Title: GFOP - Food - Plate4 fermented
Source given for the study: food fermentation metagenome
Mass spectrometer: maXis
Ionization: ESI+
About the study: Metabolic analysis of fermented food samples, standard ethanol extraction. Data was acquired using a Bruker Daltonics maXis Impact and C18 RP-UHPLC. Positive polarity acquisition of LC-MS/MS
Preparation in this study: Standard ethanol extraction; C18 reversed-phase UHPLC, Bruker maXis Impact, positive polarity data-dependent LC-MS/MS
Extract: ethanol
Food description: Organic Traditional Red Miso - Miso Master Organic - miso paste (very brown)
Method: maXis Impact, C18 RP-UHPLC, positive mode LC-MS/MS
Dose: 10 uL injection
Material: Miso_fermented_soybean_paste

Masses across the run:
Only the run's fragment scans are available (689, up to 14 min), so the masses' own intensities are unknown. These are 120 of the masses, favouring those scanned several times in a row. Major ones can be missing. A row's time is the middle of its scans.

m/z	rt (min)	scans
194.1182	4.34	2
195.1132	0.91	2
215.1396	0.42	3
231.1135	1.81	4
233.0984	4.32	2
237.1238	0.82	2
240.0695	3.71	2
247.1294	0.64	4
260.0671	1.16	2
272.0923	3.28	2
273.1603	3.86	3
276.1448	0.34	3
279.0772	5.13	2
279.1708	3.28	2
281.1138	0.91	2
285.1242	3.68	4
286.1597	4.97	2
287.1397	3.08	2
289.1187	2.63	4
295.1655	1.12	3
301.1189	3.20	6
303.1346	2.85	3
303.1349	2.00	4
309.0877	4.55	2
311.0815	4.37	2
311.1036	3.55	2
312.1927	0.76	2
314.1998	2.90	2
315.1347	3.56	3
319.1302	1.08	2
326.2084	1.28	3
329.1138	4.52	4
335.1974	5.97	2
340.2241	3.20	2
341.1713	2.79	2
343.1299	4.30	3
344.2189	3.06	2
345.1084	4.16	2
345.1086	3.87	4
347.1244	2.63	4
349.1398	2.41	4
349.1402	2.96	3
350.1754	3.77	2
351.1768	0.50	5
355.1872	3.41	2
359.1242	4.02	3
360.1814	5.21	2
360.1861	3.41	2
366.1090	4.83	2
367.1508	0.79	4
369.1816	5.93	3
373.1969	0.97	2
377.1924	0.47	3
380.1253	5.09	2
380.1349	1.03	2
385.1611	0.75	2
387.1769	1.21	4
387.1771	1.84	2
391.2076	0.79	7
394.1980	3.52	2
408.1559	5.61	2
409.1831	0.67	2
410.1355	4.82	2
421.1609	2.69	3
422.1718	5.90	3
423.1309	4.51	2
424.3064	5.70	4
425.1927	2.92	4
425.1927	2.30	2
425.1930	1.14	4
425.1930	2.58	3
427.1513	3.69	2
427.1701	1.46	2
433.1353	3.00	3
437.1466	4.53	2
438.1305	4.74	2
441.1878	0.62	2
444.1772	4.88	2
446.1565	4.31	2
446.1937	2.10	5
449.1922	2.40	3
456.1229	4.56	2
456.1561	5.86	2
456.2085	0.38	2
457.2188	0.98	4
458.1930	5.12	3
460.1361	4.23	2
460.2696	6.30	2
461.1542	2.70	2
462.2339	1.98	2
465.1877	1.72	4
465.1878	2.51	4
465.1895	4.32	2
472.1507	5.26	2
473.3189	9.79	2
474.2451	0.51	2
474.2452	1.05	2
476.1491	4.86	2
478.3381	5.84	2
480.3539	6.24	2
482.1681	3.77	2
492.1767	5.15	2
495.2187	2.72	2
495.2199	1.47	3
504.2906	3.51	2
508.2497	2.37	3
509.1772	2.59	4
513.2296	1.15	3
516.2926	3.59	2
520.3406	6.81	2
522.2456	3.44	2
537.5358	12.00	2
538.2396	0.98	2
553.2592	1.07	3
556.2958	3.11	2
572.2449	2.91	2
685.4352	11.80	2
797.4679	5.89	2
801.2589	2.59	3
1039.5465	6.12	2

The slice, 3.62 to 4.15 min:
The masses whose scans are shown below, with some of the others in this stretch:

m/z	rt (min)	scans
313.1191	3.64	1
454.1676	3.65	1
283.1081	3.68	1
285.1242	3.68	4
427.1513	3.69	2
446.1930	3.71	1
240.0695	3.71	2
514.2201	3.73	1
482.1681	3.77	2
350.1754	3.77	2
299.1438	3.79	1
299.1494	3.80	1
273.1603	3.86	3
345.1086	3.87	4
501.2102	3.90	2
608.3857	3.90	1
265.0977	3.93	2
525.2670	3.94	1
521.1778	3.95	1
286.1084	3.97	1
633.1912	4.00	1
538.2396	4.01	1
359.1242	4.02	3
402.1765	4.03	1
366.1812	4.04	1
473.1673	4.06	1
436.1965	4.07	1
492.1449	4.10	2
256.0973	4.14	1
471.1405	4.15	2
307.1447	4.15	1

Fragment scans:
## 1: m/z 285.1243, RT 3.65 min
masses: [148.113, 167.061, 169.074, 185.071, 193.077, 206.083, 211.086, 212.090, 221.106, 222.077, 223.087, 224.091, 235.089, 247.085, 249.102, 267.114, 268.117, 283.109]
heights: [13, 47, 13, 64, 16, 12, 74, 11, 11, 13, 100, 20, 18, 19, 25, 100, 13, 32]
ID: Likely formula C16H16N2O3 ([M+H]+, ion C16H17N2O3+). Confidence 0.97. Likely class: Harmala alkaloids.
Assigned peaks: 148.113 C10H14N+; 167.061 C11H7N2+; 169.074 C8H11NO3+•; 185.071 C11H9N2O+; 193.077 C13H9N2+; 211.086 C13H11N2O+; 221.106 C12H15NO3+•; 223.087 C14H11N2O+; 267.114 C16H15N2O2+
Possible structures for C16H16N2O3 [M+H]+ (probability): Fusarindole D, O=C(CCC(O)CO)c1nccc2c1[nH]c1ccccc12 18%; CC(O)C(O)CC(=O)c1nccc2c1[nH]c1ccccc12 (in silico) 13%; Fusarindole E, O=C(c1nccc2c1[nH]c1ccccc12)C(O)CCCO 6%; not listed 63%

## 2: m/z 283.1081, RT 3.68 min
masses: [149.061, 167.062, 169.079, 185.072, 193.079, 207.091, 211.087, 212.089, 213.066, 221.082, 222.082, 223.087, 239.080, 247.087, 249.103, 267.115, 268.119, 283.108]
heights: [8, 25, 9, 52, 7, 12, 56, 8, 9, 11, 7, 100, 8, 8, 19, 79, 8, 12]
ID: Ion formula C16H15N2O3+; adduct and structure open. Confidence 0.94.
Assigned peaks: 149.061 C9H9O2+; 185.072 C11H9N2O+; 207.091 C14H11N2+; 211.087 C13H11N2O+; 213.066 C12H9N2O2+; 223.087 C14H11N2O+; 247.087 C16H11N2O+; 283.108 C16H15N2O3+ precursor

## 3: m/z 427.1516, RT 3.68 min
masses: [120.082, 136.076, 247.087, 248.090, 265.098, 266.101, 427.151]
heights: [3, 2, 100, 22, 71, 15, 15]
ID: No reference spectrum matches. Formula: undetermined. Mass differences fit C6H10O5 to 265.098, C6H12O6 to 247.087.

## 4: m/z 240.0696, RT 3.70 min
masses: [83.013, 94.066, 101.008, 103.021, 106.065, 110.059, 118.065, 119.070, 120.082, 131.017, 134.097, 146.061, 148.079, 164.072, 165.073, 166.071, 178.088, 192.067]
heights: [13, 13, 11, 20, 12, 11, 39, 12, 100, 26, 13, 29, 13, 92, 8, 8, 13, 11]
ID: Ion formula probably C11H14NO3S+. Confidence 0.58.
Assigned peaks: 83.013 C4H3O2+; 94.066 C6H8N+; 103.021 C4H7OS+; 106.065 C7H8N+; 118.065 C8H8N+; 120.082 C8H10N+; 131.017 C5H7O2S+; 134.097 C9H12N+; 146.061 C9H8NO+; 164.072 C9H10NO2+; 192.067 C10H10NO3+
Possible structures for C11H13NO3S [M+H]+ (probability): CSCCC1C(=O)OCc2ccc(C=O)n21 10%; not listed 90%

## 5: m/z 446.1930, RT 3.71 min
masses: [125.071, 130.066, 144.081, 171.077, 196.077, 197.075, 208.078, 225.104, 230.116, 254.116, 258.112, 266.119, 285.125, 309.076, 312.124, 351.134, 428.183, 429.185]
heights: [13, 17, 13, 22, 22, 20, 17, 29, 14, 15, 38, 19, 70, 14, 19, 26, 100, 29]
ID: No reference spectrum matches. Formula: undetermined. Mass differences fit H2O to 428.183. Fragments with one fitting formula: 171.077 C7H11N2O3+, 144.081 C10H10N+, 130.066 C9H8N+, 125.071 C6H9N2O+. Often a marker: 130.066 (indole methylene); isomers are possible.

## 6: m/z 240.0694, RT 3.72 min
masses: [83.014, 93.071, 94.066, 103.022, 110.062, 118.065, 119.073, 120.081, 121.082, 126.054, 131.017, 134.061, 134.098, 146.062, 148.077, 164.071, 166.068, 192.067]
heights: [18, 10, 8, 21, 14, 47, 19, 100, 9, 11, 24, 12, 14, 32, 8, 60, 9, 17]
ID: Ion formula probably C11H14NO3S+. Confidence 0.58.
Assigned peaks: 93.071 C7H9+; 103.022 C4H7OS+; 118.065 C8H8N+; 119.073 C8H9N+•; 120.081 C8H10N+; 131.017 C5H7O2S+; 134.061 C8H8NO+; 148.077 C9H10NO+; 164.071 C9H10NO2+
Possible structures for C11H13NO3S [M+H]+ (probability): CSCCC1C(=O)OCc2ccc(C=O)n21 10%; not listed 90%

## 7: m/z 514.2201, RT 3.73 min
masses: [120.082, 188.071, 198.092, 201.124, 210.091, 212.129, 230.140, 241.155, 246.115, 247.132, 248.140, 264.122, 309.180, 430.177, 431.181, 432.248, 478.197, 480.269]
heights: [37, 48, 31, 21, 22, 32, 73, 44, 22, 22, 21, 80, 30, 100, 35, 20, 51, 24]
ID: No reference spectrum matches. Formula: undetermined. Fragments with one fitting formula: 120.082 C8H10N+. Often a marker: 120.082 (phenylalanine immonium); isomers are possible.

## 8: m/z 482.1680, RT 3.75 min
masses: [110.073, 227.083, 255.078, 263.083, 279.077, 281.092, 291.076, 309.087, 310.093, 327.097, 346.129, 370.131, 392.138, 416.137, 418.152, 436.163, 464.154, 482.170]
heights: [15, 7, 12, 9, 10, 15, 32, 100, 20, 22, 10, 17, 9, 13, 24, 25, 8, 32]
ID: Likely formula C23H23N5O7 ([M+H]+, ion C23H24N5O7+). Confidence 0.91.
Assigned peaks: 227.083 C13H11N2O2+; 255.078 C14H11N2O3+; 263.083 C16H11N2O2+; 279.077 C16H11N2O3+; 281.092 C16H13N2O3+; 291.076 C15H9N5O2+•; 309.087 C15H11N5O3+•; 327.097 C15H13N5O4+•; 346.129 C18H20NO6+; 370.131 C21H16N5O2+; 416.137 C22H18N5O4+; 418.152 C22H20N5O4+; 436.163 C22H22N5O5+; 482.170 C23H24N5O7+ precursor

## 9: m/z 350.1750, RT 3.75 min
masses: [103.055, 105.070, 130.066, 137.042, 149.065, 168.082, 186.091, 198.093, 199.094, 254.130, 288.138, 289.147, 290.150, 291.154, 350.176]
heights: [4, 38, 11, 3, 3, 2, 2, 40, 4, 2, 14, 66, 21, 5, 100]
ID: [M+H]+ of C22H23NO3, probably CCC1(CC(=O)O)OCC(Cc2ccccc2)c2c1[nH]c1ccccc21. Confidence 0.82.
Assigned peaks: 103.055 C8H7+; 105.070 C8H9+; 130.066 C9H8N+ indolylmethyl (quinolinium); 198.093 C13H12NO+; 289.147 C20H19NO+•; 350.176 C22H24NO3+ precursor
Possible structures for C22H23NO3 [M+H]+ (probability): CCC1(CC(=O)O)OCC(Cc2ccccc2)c2c1[nH]c1ccccc21 82%; not listed 18%

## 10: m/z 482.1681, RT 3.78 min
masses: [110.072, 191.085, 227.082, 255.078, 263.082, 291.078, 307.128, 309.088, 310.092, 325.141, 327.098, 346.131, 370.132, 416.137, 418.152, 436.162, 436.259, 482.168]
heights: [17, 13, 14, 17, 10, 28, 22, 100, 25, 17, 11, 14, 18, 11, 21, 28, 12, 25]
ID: Likely formula C23H23N5O7 ([M+H]+, ion C23H24N5O7+). Confidence 0.89.
Assigned peaks: 110.072 C5H8N3+; 227.082 C13H11N2O2+; 255.078 C14H11N2O3+; 263.082 C16H11N2O2+; 291.078 C17H11N2O3+; 307.128 C13H17N5O4+•; 309.088 C17H13N2O4+; 327.098 C17H15N2O5+; 346.131 C19H16N5O2+; 370.132 C21H16N5O2+; 416.137 C22H18N5O4+; 418.152 C22H20N5O4+; 436.162 C22H22N5O5+; 482.168 C23H24N5O7+ precursor

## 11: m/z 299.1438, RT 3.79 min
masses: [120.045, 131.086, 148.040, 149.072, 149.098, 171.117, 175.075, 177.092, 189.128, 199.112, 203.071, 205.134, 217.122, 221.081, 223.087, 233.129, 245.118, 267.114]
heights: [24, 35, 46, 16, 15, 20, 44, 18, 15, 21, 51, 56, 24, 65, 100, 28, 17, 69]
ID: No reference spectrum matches. Formula: undetermined. Fragments with one fitting formula: 131.086 C10H11+.

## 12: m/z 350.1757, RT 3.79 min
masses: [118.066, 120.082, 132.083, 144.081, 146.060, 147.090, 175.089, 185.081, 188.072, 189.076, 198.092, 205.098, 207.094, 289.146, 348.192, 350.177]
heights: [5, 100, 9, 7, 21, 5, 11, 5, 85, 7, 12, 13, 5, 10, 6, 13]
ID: [M+H]+ of C22H23NO3, probably CCC1(CC(=O)O)OCC(Cc2ccccc2)c2c1[nH]c1ccccc21. A better scan would help confirm this. Confidence 0.78.
Assigned peaks: 118.066 C8H8N+; 120.082 C8H10N+; 144.081 C10H10N+; 146.060 C9H8NO+; 188.072 C11H10NO2+; 198.092 C13H12NO+; 350.177 C22H24NO3+ precursor
Possible structures for C22H23NO3 [M+H]+ (probability): CCC1(CC(=O)O)OCC(Cc2ccccc2)c2c1[nH]c1ccccc21 78%; not listed 22%

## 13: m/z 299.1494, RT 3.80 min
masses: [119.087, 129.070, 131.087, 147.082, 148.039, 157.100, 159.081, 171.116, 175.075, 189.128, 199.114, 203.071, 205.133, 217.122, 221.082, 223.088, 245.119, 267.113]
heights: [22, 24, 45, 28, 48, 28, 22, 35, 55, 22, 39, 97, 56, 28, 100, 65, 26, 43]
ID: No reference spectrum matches. Formula: undetermined. Mass differences fit 3 H2O to 245.119.

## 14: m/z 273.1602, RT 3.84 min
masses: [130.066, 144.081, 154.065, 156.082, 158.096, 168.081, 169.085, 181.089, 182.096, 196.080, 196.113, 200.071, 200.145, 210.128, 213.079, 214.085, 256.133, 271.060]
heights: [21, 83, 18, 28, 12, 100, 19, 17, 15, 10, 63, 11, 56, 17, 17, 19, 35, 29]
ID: Likely formula C16H20N2O2 ([M+H]+, ion C16H21N2O2+). Confidence 0.99.
Assigned peaks: 130.066 C9H8N+; 144.081 C10H10N+; 154.065 C11H8N+; 156.082 C11H10N+; 158.096 C11H12N+; 168.081 C12H10N+; 181.089 C13H11N+•; 182.096 C13H12N+; 196.113 C14H14N+; 200.071 C12H10NO2+; 200.145 C14H18N+; 210.128 C15H16N+; 213.079 C13H11NO2+•
Possible structures for C16H20N2O2 [M+H]+ (probability): CC(C)CC1NC(C(=O)O)Cc2c1[nH]c1ccccc21 25%; CCCCC1NC(C(=O)O)Cc2c1[nH]c1ccccc21 6%; CC(C)=CCc1[nH]c2ccccc2c1CC(N)C(=O)O 4%; not listed 65%

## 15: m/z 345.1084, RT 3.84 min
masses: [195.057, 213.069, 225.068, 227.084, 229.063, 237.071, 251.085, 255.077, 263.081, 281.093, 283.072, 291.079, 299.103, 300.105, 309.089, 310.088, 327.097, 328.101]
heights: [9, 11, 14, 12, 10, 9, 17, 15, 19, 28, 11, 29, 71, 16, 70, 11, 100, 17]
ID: Likely formula C17H16N2O6 ([M+H]+, ion C17H17N2O6+).

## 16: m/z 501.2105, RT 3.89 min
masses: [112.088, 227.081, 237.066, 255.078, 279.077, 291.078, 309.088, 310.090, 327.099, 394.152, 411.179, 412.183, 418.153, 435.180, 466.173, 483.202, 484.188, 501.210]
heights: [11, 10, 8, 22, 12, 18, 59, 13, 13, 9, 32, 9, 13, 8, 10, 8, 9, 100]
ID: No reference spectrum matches. Formula: undetermined. Mass differences fit H2O + NH3 to 466.173.

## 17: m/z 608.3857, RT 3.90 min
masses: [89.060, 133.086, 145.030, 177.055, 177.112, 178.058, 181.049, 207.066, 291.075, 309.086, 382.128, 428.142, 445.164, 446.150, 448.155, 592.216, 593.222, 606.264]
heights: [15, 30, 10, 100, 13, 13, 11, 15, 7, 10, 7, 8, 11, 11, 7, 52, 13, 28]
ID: [M+NH4]+ of C26H54O14, probably HO-PEG13-OH, OCCOCCOCCOCCOCCOCCOCCOCCOCCOCCOCCOCCOCCO. A better scan would help confirm this. Confidence 0.79.
Assigned peaks: 89.060 C4H9O2+ (piece *CCOCCO); 133.086 C6H13O3+ (piece *CCOCCOCCO); 145.030 C9H5O2+; 177.055 C10H9O3+; 177.112 C8H17O4+ (piece *CCOCCOCCOCCO); 181.049 C9H9O4+; 207.066 C11H11O4+
Possible structures for C26H54O14 [M+NH4]+ (probability): HO-PEG13-OH, OCCOCCOCCOCCOCCOCCOCCOCCOCCOCCOCCOCCOCCO 79%; not listed 21%

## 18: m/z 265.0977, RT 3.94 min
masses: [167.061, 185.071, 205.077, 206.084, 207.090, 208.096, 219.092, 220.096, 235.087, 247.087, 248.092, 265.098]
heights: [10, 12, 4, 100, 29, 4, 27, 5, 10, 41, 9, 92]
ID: Ion formula C16H13N2O2+; adduct and structure open. Confidence 1.00.
Assigned peaks: 167.061 C11H7N2+; 185.071 C11H9N2O+; 206.084 C14H10N2+•; 219.092 C15H11N2+; 235.087 C15H11N2O+; 247.087 C16H11N2O+; 265.098 C16H13N2O2+ precursor

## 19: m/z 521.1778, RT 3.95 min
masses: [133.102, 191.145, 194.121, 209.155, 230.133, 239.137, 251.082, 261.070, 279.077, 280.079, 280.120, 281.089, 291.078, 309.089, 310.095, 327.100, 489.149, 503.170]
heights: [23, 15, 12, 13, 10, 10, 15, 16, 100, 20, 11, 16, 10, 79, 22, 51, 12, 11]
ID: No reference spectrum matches. Formula: undetermined. Fragments with one fitting formula: 133.102 C10H13+.

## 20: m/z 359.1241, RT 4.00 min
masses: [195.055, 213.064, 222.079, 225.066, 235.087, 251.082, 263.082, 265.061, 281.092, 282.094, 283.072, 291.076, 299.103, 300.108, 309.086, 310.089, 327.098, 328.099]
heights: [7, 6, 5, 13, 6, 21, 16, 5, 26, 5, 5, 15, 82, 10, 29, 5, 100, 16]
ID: Likely formula C18H18N2O6 ([M+H]+, ion C18H19N2O6+). Confidence 0.97.
Assigned peaks: 195.055 C12H7N2O+; 225.066 C13H9N2O2+; 235.087 C15H11N2O+; 251.082 C15H11N2O2+; 263.082 C16H11N2O2+; 265.061 C15H9N2O3+; 281.092 C16H13N2O3+; 283.072 C15H11N2O4+; 291.076 C17H11N2O3+; 299.103 C16H15N2O4+; 327.098 C17H15N2O5+

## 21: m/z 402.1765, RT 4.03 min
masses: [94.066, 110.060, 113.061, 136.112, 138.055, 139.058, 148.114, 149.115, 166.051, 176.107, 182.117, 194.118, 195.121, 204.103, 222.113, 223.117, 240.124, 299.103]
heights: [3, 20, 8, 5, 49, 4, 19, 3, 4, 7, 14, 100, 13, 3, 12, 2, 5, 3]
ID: Likely formula C18H27NO9 ([M+H]+, ion C18H28NO9+). Confidence 0.99.
Assigned peaks: 110.060 C6H8NO+; 136.112 C9H14N+; 138.055 C7H8NO2+; 182.117 C10H16NO2+; 194.118 C11H16NO2+; 222.113 C12H16NO3+; 240.124 C12H18NO4+

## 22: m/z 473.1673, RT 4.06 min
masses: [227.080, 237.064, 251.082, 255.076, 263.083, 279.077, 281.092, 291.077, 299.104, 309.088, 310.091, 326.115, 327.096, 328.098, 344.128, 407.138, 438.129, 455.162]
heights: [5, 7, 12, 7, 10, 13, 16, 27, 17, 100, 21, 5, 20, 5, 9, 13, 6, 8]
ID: Likely formula C22H24N4O8 ([M+H]+, ion C22H25N4O8+). Confidence 0.94.
Assigned peaks: 251.082 C15H11N2O2+; 263.083 C16H11N2O2+; 279.077 C16H11N2O3+; 281.092 C16H13N2O3+; 291.077 C17H11N2O3+; 299.104 C16H15N2O4+; 309.088 C17H13N2O4+; 326.115 C17H16N3O4+; 327.096 C14H17NO8+•

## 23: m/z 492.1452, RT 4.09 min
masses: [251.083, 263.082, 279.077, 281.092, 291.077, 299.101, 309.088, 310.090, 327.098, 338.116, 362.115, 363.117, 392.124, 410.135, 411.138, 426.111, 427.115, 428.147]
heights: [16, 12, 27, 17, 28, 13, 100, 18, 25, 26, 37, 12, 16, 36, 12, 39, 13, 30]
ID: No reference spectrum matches. Ranked ion formulas (unconfirmed): C22H26N3O8S+, score 0.48.

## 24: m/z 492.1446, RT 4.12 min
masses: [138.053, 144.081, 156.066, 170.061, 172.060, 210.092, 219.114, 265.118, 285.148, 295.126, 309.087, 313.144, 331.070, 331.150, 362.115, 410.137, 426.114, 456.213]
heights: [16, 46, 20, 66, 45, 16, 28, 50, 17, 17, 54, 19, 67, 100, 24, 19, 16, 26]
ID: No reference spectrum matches. Formula: undetermined. Fragments with one fitting formula: 156.066 C7H10NO3+, 144.081 C10H10N+.

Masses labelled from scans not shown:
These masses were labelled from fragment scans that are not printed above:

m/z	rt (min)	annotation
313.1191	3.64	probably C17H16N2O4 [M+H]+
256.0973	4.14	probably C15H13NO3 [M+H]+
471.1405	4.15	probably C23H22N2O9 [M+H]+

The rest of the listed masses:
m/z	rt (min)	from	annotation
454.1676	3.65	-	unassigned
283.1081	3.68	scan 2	C16H15N2O3+
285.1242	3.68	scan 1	probably C16H16N2O3 [M+H]+
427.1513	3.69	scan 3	unassigned
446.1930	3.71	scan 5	unassigned
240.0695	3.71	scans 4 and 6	tentatively C11H14NO3S+
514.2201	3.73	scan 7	unassigned
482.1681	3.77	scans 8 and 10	probably C23H23N5O7 [M+H]+
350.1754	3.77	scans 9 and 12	likely CCC1(CC(=O)O)OCC(Cc2ccccc2)c2c1[nH]c1ccccc21, C22H23NO3 [M+H]+
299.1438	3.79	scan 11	unassigned
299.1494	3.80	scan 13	unassigned
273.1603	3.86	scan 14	probably C16H20N2O2 [M+H]+
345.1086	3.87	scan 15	probably C17H16N2O6 [M+H]+
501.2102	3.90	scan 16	unassigned
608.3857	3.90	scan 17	likely HO-PEG13-OH, C26H54O14 [M+NH4]+, usually a lab contaminant
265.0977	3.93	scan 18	C16H13N2O2+
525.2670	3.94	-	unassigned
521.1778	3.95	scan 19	unassigned
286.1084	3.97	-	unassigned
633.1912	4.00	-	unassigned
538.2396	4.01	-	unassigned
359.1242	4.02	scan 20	probably C18H18N2O6 [M+H]+
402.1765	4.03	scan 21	probably C18H27NO9 [M+H]+
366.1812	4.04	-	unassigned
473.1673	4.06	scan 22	probably C22H24N4O8 [M+H]+
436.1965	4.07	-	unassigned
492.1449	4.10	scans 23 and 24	unassigned
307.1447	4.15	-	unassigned